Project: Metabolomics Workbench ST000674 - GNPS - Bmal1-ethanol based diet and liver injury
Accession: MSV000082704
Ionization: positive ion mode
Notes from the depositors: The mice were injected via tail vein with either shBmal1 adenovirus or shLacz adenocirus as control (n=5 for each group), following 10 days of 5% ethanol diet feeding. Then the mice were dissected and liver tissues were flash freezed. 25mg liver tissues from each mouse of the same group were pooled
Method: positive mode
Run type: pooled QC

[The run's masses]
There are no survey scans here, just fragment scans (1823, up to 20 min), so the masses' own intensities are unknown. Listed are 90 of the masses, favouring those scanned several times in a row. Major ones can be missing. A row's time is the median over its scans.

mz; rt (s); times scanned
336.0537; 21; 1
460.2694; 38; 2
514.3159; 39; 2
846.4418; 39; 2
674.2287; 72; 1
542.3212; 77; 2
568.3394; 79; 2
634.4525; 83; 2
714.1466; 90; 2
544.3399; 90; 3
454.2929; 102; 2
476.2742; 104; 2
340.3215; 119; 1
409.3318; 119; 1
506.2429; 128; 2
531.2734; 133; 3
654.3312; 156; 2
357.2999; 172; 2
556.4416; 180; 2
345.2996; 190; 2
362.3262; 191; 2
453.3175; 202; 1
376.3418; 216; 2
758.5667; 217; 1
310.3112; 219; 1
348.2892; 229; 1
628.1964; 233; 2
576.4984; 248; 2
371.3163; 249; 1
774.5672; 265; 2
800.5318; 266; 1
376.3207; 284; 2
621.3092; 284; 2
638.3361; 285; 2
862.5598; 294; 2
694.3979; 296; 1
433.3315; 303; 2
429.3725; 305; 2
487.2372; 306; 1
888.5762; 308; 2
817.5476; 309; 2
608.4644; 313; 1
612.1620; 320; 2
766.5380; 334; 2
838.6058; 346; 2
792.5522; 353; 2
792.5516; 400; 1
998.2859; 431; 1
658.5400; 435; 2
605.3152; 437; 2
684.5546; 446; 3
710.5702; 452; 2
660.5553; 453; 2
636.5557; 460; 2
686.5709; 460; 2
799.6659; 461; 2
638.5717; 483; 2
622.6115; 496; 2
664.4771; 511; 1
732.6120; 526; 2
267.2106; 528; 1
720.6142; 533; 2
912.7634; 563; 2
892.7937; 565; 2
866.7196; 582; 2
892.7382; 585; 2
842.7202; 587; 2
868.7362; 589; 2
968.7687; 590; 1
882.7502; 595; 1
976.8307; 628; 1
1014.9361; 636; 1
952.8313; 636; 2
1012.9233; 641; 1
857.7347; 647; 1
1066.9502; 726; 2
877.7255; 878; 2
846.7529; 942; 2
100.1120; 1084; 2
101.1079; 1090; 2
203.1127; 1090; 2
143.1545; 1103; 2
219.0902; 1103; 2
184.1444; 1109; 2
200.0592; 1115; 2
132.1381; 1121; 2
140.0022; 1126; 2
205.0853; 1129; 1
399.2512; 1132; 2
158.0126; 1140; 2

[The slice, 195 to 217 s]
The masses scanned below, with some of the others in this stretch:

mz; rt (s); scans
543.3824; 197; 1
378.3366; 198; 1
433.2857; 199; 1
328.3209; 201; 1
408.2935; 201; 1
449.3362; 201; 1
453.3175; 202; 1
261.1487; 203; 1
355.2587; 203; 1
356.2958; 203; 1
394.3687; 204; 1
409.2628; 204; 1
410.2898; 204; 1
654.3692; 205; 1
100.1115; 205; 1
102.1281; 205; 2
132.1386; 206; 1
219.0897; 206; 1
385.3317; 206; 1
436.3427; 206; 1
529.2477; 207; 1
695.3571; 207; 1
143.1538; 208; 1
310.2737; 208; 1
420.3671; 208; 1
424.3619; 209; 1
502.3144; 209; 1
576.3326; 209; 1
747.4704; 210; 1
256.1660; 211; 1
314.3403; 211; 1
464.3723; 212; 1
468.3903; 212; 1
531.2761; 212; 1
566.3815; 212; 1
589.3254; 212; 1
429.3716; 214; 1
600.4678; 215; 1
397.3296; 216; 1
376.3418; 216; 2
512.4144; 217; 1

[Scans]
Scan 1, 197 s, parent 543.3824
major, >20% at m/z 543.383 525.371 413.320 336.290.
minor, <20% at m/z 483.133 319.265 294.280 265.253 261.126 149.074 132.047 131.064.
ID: Likely formula C29H54N2O5S ([M+H]+, ion C29H55N2O5S+). Confidence 0.95.
Chance of each structure for C29H54N2O5S [M+H]+: CCCCCCCCC=CCCCCCCCC(=O)SCCNC(=O)CCNC(=O)C(O)C(C)(C)CO (in silico): 0.17 | something else: 0.83
Peak formulas, by exact mass: 149.074 = C5H13N2OS+ | 294.280 = C19H36NO+ | 336.290 = C21H38NO2+ | 413.320 = C23H45N2O2S+ | 525.371 = C29H53N2O4S+ loss of H2O | 543.383 = precursor

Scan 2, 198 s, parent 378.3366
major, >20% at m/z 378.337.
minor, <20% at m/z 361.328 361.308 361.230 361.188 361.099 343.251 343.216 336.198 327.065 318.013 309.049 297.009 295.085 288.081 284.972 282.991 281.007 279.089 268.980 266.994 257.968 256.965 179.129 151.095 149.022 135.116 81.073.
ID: Best ion formula, uncertain: C24H44NO2+.

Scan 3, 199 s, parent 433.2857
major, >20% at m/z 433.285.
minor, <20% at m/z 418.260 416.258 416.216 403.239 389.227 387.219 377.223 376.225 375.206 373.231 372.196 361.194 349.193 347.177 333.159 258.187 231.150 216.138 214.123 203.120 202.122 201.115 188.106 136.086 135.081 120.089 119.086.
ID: The ion is C28H37N2O2+. Confidence 0.97. Class: Quinolines and derivatives.
Peak formulas, by exact mass: 119.086 = C9H11+ | 135.081 = C9H11O+ | 188.106 = C12H14NO+ | 202.122 = C13H16NO+ | 214.123 = C14H16NO+ | 216.138 = C14H18NO+ | 231.150 = C14H19N2O+ | 258.187 = C17H24NO+ | 333.159 = C21H21N2O2+ | 347.177 = C22H23N2O2+ loss of C6H14 | 349.193 = C22H25N2O2+ loss of C6H12 | 375.206 = C24H27N2O2+ loss of C4H10 | 376.225 = C25H30NO2+ loss of C3H7N | 377.223 = C24H29N2O2+ loss of C4H8 | 403.239 = C26H31N2O2+ loss of C2H6 | 416.258 = C28H34NO2+ loss of NH3 | 418.260 = C27H34N2O2+• | 433.285 = precursor

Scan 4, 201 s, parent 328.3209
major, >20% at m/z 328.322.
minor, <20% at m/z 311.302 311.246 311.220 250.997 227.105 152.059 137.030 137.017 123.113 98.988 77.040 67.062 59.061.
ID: Best ion formula, uncertain: C20H42NO2+.

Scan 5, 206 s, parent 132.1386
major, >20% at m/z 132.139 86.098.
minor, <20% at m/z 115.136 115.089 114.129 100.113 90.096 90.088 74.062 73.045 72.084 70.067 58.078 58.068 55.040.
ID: Best ion formula, uncertain: C7H18NO+. The call may need more than this one scan.

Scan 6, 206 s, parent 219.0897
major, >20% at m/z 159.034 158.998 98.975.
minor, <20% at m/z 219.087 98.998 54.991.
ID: Likely metal adduct ion. Confidence 0.71.

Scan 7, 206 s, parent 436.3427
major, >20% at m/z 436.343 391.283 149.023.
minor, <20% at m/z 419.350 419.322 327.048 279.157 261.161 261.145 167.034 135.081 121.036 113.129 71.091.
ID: Likely formula C26H42O4 ([M+NH4]+, ion C26H46NO4+). Confidence 0.94. Class: Benzene and substituted derivatives.
Peak formulas, by exact mass: 149.023 = C8H5O3+ | 167.034 = C8H7O4+ | 391.283 = C24H39O4+ loss of C2H7N | 436.343 = precursor

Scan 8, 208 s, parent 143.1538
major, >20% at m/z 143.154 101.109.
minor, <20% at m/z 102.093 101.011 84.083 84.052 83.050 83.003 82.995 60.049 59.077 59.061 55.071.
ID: Best ion formula, uncertain: C8H19N2+. This scan alone may not settle the call.

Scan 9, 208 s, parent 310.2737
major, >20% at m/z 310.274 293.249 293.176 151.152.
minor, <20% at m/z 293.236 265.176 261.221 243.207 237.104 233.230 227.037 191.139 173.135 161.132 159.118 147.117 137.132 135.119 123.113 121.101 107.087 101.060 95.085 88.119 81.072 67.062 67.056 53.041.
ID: The ion is C19H36NO2+.

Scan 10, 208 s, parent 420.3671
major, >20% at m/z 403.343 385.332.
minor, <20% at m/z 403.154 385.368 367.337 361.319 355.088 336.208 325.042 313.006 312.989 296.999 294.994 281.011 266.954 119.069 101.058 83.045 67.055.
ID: Best ion formula, uncertain: C23H50NO5+. Another ion of the same compound would help confirm this. Confidence 0.66.
Peak formulas, by exact mass: 385.332 = C23H45O4+ loss of H2O + NH3 | 403.343 = C23H47O5+ loss of NH3

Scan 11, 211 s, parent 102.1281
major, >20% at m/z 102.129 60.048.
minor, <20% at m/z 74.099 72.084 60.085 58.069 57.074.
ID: Best ion formula, uncertain: C6H16N+.

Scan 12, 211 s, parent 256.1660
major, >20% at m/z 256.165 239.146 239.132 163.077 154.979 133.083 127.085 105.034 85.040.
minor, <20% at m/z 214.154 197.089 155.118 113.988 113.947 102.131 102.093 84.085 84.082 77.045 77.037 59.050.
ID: Fragments with one fitting formula: 85.040 C3H5N2O+, 84.082 C5H10N+, 59.050 C3H7O+. No formula scored well. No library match.

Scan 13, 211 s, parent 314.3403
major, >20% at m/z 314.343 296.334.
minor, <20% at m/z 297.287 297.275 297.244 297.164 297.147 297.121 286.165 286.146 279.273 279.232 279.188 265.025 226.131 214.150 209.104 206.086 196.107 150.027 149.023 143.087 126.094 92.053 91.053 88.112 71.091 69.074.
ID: Best ion formula, uncertain: C20H44NO+. This scan alone may not settle the call.

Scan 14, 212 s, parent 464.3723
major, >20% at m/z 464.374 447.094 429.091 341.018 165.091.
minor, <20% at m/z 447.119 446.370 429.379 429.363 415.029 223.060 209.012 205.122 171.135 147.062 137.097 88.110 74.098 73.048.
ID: Likely siloxane background ion. Confidence 0.95.

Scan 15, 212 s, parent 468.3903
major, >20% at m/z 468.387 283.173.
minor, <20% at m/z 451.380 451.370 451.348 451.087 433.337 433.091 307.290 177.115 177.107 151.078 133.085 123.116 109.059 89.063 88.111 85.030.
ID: The ion is C24H54NO7+. This scan alone may not settle the call.

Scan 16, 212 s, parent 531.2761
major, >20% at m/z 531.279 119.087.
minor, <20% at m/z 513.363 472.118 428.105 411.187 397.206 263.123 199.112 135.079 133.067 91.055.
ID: Fragments with one fitting formula: 119.087 C9H11+, 91.055 C7H7+. No formula scored well. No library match.

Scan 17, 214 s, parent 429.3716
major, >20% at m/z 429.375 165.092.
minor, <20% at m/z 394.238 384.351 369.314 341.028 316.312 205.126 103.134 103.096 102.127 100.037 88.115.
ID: Best ion formula, uncertain: C29H49O2+. Confidence 0.74.
Peak formulas, by exact mass: 165.092 = C10H13O2+ | 369.314 = C26H41O+ loss of C3H8O | 429.375 = precursor

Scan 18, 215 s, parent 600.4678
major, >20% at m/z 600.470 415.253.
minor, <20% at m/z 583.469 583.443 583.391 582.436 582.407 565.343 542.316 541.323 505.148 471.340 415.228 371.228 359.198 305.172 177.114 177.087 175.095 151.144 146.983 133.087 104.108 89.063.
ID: [M+NH4]+ of C30H62O10; a weak lead is Polidocanol, CCCCCCCCCCCCOCCOCCOCCOCCOCCOCCOCCOCCOCCO or something close to it.

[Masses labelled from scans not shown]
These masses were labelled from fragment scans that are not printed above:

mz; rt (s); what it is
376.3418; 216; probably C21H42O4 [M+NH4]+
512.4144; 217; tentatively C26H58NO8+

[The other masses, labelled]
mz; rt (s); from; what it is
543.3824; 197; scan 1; probably C29H54N2O5S [M+H]+
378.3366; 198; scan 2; tentatively C24H44NO2+
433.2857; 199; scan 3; C28H37N2O2+
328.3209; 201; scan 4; tentatively C20H42NO2+
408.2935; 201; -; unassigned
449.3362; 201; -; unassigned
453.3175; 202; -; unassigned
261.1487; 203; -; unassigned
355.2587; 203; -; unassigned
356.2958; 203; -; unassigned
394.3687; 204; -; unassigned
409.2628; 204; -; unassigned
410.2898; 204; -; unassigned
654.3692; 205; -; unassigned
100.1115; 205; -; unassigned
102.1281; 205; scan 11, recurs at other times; tentatively C6H16N+ (perhaps background, or a peak's tail)
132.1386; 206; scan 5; tentatively C7H18NO+
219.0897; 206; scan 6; probably a metal adduct ion
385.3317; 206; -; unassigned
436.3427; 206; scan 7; probably C26H42O4 [M+NH4]+
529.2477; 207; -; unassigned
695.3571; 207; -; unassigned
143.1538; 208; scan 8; tentatively C8H19N2+
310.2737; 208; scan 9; probably C19H36NO2+
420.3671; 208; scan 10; tentatively C23H50NO5+
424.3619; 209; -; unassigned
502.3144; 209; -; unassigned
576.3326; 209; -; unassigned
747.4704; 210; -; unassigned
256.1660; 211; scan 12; unassigned
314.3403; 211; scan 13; tentatively C20H44NO+
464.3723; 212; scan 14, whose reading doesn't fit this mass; unassigned
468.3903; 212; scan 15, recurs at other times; probably C24H54NO7+ (perhaps background, or a peak's tail)
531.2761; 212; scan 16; unassigned
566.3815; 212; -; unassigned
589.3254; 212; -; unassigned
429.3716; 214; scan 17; tentatively C29H49O2+
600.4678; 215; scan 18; tentatively Polidocanol or an isomer, C30H62O10 [M+NH4]+, usually a lab contaminant
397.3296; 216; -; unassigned